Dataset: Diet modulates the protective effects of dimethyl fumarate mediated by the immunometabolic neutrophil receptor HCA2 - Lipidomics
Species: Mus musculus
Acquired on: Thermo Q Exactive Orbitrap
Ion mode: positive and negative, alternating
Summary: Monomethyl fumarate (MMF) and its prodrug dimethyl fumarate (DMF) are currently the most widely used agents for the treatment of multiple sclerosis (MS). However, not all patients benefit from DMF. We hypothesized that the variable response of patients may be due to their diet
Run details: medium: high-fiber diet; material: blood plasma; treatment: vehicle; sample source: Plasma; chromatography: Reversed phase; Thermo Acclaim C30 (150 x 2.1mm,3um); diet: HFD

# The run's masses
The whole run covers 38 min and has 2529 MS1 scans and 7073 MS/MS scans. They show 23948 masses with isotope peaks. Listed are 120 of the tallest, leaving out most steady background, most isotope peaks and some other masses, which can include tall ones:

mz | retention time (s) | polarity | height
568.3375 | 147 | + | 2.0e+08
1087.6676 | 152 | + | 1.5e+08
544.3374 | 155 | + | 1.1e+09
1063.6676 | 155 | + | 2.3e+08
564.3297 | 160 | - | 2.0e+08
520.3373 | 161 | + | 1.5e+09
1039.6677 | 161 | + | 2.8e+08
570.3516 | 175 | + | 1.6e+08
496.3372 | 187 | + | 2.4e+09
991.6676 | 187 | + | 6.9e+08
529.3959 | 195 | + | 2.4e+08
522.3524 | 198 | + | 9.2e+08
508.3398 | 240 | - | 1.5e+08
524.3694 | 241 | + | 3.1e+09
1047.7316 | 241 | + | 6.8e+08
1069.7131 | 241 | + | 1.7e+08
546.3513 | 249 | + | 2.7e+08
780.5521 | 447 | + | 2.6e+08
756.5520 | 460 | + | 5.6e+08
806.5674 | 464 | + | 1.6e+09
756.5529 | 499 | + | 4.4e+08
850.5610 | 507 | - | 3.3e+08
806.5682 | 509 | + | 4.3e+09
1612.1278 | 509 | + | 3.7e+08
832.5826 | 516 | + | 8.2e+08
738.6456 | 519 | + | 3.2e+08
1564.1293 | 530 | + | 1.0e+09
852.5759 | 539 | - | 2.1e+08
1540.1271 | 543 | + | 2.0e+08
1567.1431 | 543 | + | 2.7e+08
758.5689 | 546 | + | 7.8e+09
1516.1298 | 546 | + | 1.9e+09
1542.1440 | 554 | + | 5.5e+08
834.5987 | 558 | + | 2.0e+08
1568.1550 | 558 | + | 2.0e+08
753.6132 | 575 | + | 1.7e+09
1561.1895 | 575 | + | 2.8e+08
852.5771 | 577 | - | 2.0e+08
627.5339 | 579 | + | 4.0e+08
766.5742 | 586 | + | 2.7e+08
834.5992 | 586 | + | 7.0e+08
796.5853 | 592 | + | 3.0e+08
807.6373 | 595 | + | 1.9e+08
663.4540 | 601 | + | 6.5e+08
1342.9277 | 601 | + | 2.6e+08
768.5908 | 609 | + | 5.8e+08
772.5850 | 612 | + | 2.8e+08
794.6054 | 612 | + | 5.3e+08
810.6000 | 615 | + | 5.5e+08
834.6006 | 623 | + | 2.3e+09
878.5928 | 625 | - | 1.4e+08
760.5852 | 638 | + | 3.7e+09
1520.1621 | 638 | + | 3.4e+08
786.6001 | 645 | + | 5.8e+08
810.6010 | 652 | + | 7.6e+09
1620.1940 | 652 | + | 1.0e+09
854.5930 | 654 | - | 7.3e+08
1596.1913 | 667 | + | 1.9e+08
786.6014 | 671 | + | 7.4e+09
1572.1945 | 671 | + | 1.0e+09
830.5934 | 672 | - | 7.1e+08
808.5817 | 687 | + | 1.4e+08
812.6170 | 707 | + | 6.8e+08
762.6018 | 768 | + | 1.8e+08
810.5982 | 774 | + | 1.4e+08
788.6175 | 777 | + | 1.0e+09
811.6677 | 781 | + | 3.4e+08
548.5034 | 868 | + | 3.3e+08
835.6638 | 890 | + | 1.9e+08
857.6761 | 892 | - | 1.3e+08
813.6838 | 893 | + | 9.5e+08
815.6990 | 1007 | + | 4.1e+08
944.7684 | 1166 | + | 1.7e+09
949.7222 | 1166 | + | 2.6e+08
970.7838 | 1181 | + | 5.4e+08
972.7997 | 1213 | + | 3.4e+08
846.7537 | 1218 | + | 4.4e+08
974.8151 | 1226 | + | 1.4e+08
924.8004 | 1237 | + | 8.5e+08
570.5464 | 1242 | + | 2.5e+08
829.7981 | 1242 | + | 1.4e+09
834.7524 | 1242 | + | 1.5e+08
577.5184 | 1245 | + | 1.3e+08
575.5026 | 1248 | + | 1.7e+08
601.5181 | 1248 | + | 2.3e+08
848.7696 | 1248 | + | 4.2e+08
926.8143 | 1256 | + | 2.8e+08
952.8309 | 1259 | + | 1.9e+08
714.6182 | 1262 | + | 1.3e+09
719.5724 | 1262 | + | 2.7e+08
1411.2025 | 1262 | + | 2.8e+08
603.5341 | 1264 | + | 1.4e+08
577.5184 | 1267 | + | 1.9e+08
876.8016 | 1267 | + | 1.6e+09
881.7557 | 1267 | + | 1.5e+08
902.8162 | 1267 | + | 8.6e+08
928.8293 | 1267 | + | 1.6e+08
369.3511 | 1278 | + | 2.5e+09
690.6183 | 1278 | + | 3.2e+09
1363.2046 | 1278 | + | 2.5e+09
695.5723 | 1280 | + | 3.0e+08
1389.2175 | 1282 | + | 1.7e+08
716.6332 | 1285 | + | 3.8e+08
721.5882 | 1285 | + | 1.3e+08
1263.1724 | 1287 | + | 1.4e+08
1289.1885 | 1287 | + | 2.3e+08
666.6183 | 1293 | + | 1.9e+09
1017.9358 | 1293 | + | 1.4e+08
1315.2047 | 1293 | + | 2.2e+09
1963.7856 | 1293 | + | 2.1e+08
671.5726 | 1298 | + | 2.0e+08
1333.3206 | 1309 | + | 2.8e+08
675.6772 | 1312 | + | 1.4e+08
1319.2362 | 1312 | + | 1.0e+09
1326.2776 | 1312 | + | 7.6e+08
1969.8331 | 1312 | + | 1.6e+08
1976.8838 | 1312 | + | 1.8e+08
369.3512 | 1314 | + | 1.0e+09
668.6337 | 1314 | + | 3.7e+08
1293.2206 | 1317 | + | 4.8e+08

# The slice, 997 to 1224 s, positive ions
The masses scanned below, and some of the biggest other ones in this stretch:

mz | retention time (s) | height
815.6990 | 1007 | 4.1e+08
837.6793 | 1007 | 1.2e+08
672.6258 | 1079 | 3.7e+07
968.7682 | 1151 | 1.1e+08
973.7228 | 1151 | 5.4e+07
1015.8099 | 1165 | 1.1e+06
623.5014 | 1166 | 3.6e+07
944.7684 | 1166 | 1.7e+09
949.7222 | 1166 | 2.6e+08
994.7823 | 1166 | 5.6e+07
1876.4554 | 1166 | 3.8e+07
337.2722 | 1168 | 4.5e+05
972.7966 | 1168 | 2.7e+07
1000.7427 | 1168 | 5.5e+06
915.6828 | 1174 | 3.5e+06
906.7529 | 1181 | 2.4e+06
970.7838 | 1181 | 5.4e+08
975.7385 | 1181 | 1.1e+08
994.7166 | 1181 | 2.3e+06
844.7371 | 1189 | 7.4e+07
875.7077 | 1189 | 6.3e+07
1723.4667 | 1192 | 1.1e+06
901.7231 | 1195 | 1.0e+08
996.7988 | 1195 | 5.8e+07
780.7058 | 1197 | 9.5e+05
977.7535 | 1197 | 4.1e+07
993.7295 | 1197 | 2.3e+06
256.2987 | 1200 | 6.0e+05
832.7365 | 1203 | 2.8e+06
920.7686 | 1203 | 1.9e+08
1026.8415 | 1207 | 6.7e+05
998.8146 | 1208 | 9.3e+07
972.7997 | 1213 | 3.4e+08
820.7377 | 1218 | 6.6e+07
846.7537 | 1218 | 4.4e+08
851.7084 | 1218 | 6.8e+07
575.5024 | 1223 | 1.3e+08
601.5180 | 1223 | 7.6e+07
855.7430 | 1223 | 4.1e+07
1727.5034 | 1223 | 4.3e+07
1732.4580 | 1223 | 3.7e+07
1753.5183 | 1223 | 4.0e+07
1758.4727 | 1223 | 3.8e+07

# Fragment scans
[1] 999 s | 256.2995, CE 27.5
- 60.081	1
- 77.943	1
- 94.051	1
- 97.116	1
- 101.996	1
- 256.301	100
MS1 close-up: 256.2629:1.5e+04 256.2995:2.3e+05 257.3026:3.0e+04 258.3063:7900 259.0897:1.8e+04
The ion is C17H38N+.

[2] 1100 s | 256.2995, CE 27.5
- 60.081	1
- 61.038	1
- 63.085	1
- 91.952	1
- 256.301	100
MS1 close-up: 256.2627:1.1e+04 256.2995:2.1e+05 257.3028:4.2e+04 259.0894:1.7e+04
Ion formula probably C17H38N+.

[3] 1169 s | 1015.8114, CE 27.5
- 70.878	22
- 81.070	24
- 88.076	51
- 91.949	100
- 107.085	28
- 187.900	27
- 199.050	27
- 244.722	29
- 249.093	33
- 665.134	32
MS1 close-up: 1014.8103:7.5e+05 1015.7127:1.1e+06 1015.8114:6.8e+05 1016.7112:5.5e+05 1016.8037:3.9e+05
Fragments with one fitting formula: 88.076 C4H10NO+, 81.070 C6H9+. The spectrum may be mixed.

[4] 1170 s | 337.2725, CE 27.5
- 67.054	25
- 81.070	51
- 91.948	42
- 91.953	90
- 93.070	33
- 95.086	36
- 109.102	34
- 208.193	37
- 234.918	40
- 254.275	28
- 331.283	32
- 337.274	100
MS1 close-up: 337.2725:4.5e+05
Ion formula probably C21H37O3+. May be an in-source fragment.

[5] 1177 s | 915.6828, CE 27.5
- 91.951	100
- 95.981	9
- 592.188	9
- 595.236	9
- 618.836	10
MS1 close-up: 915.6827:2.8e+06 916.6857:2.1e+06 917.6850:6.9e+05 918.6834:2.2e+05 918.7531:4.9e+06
Ion formula probably C57H96KO6+. Another ion of the same compound would help confirm this. Some main peaks are unassigned, so the spectrum may be mixed.

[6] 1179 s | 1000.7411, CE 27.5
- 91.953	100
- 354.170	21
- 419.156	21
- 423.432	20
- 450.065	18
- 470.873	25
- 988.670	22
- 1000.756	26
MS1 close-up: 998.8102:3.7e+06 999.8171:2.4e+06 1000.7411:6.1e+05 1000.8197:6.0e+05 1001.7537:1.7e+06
Ion formula probably C65H100NaO6+. What was isolated is the M+1 isotope of that ion.

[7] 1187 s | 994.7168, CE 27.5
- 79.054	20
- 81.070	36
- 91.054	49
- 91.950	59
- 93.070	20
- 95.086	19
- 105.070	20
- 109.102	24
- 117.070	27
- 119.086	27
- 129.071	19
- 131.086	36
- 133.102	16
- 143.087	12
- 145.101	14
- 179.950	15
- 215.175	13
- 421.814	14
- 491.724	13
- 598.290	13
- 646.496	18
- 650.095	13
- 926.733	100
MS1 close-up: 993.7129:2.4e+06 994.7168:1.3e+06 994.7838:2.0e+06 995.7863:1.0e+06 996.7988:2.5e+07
Fragments with one fitting formula: 145.101 C11H13+, 143.087 C11H11+, 133.102 C10H13+, 131.086 C10H11+, 129.071 C10H9+, 119.086 C9H11+, 117.070 C9H9+, 109.102 C8H13+, 105.070 C8H9+, 95.086 C7H11+, 93.070 C7H9+, 91.054 C7H7+, 81.070 C6H9+. The spectrum may be mixed.

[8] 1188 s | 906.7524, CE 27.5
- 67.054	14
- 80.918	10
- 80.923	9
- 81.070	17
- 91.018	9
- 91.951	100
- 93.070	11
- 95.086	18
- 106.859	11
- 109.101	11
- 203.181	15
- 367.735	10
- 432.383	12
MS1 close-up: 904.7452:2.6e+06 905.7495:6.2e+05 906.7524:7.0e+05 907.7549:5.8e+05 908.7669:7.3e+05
Ion formula probably C58H100NO6+. Some main peaks are unassigned, so the spectrum may be mixed.

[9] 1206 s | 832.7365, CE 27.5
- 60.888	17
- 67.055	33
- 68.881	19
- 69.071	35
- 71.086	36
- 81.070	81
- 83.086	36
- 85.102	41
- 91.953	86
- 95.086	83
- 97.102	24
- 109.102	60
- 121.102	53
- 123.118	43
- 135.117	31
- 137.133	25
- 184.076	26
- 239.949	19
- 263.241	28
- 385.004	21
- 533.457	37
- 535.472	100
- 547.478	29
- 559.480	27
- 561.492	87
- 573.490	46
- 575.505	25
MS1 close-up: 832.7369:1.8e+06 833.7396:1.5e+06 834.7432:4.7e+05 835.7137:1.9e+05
The ion is C52H98NO6+. Class: Glycerolipids.
Fragment ions:
575.505: C37H67O4+
573.490: C37H65O4+
561.492: C36H65O4+
547.478: C35H63O4+
535.472: C34H63O4+
533.457: C34H61O4+
184.076: C12H10NO+
137.133: C10H17+
135.117: C10H15+
123.118: C9H15+
121.102: C9H13+
109.102: C8H13+
97.102: C7H13+
95.086: C7H11+
85.102: C6H13+
83.086: C6H11+
81.070: C6H9+
71.086: C5H11+
69.071: C5H9+
67.055: C5H7+

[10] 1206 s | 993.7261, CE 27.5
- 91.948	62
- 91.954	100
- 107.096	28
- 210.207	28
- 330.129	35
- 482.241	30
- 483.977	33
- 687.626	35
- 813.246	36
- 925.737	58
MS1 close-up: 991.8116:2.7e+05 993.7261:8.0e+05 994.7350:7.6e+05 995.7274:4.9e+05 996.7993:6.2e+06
Ion formula probably C63H102KO6+. Another ion of the same compound would help confirm this. Some main peaks are unassigned, so the spectrum may be mixed.

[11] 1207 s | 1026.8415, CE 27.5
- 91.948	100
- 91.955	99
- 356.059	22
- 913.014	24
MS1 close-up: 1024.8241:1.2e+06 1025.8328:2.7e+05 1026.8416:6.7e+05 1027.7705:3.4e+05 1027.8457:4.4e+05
Ion formula probably C67H110NO6+. What was isolated is the M+2 isotope of that ion.

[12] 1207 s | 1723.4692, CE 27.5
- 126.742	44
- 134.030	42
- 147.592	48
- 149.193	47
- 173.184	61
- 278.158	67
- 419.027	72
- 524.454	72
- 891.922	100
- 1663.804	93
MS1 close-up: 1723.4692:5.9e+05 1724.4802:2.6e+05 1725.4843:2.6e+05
Ion formula probably C110H196NO12+. Another ion of the same compound would help confirm this. Some main peaks are unassigned, so the spectrum may be mixed.

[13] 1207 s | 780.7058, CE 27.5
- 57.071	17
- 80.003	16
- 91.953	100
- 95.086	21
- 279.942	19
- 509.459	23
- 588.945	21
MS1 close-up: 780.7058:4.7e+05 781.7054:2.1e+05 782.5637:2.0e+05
The ion is C48H94NO6+. A better scan would help confirm this. Some main peaks are unassigned, so the spectrum may be mixed.

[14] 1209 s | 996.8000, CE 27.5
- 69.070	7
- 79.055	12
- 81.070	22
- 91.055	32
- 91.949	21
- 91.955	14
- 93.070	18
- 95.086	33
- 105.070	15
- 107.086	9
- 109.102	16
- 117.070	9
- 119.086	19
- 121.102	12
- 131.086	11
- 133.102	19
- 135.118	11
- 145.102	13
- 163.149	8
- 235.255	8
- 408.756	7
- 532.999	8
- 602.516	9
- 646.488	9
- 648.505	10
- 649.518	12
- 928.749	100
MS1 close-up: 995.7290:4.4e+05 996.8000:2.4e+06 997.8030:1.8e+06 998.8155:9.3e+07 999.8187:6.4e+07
Ion formula probably C65H106NO6+.
Fragment ions:
928.749: C60H98NO6+ loss of C5H8
649.518: C43H69O4+
648.505: C42H66NO4+
646.488: C42H64NO4+
602.516: C38H68NO4+
163.149: C12H19+
145.102: C11H13+
135.118: C10H15+
133.102: C10H13+
131.086: C10H11+
121.102: C9H13+
119.086: C9H11+
117.070: C9H9+
109.102: C8H13+
107.086: C8H11+
105.070: C8H9+
95.086: C7H11+
93.070: C7H9+
91.055: C7H7+
81.070: C6H9+
79.055: C6H7+
69.070: C5H9+

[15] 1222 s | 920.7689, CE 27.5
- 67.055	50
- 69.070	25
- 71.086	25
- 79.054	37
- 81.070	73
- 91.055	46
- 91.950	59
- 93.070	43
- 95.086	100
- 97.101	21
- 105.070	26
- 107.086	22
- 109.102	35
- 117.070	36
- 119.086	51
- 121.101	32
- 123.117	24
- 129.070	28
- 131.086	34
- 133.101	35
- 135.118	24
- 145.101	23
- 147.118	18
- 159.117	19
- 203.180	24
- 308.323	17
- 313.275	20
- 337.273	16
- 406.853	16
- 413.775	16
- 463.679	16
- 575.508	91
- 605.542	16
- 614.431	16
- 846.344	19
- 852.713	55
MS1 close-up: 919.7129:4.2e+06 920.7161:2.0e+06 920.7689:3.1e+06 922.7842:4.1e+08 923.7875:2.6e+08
The ion is C59H102NO6+. Class: Glycerolipids.
Fragment ions:
852.713: C54H94NO6+ loss of C5H8
575.508: C37H67O4+
337.273: C21H37O3+
313.275: C19H37O3+
203.180: C15H23+
159.117: C12H15+
147.118: C11H15+
145.101: C11H13+
135.118: C10H15+
133.101: C10H13+
131.086: C10H11+
129.070: C10H9+
123.117: C9H15+
121.101: C9H13+
119.086: C9H11+
117.070: C9H9+
109.102: C8H13+
107.086: C8H11+
105.070: C8H9+
97.101: C7H13+
95.086: C7H11+
93.070: C7H9+
91.055: C7H7+
81.070: C6H9+
79.054: C6H7+
71.086: C5H11+
69.070: C5H9+
67.055: C5H7+

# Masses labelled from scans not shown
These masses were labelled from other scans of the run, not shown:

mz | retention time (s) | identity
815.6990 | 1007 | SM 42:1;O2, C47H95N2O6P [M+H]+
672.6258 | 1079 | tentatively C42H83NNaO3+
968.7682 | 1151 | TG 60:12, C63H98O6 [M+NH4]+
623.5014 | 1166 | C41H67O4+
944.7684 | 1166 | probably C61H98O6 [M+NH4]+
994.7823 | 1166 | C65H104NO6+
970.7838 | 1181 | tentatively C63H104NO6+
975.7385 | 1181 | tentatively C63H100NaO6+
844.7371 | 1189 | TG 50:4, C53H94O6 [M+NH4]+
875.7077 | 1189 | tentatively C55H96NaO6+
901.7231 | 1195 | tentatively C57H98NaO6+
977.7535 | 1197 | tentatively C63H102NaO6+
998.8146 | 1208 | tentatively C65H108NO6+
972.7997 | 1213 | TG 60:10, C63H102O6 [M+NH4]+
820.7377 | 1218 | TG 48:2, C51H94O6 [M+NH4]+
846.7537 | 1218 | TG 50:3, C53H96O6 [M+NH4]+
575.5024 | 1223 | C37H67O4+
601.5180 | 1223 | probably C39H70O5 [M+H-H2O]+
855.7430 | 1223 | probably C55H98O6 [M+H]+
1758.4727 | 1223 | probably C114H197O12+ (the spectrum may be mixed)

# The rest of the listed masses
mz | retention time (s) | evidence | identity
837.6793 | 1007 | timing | probably [M+Na]+ of the molecule that gives 815.6990 (SM 42:1;O2)
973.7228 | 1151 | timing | probably [M+Na]+ of the molecule that gives 968.7682 (TG 60:12)
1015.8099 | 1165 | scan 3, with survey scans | probably an isotope peak of 1014.8077
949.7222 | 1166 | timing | probably [M+Na]+ of the molecule that gives 944.7684 (C61H98O6)
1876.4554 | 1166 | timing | probably [2M+Na]+ of the molecule that gives 944.7684 (C61H98O6)
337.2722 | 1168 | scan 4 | tentatively C21H37O3+
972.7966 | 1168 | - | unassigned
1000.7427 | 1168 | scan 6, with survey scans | probably an isotope peak of 999.7375
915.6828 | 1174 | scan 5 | tentatively C57H96KO6+ (the spectrum may be mixed)
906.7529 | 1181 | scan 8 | tentatively C58H100NO6+ (the spectrum may be mixed)
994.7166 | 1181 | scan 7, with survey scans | probably an isotope peak of 991.7125
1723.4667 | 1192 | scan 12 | tentatively C110H196NO12+ (the spectrum may be mixed)
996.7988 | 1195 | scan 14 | tentatively C65H106NO6+
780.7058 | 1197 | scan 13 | probably C48H94NO6+ (the spectrum may be mixed)
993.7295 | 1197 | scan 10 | tentatively C63H102KO6+ (the spectrum may be mixed)
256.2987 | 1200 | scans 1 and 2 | probably C17H38N+
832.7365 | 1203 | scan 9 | C52H98NO6+
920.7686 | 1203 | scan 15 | C59H102NO6+
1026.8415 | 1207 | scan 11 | perhaps an isotope peak of C67H110NO6+
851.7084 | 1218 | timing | probably [M+Na]+ of the molecule that gives 846.7537 (TG 50:3)
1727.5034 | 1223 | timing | probably [2M+NH4]+ of the molecule that gives 855.7430 (C55H98O6)
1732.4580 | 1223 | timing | probably [2M+Na]+ of the molecule that gives 855.7430 (C55H98O6)
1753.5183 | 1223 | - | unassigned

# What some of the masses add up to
- At 1007 s, 2 masses probably come from one molecule, SM 42:1;O2 (C47H95N2O6P): 815.6990 [M+H]+ and 837.6793 [M+Na]+.
- At 1151 s, 2 masses probably come from one molecule, TG 60:12 (C63H98O6): 968.7682 [M+NH4]+ and 973.7228 [M+Na]+.
- At 1166 s, 3 masses probably come from one molecule, C61H98O6: 944.7684 [M+NH4]+, 949.7222 [M+Na]+ and 1876.4554 [2M+Na]+.
- At 1218 s, 2 masses probably come from one molecule, TG 50:3 (C53H96O6): 846.7537 [M+NH4]+ and 851.7084 [M+Na]+.
- At 1223 s, 3 masses probably come from one molecule, C55H98O6: 855.7430 [M+H]+, 1732.4580 [2M+Na]+ and 1727.5034 [2M+NH4]+.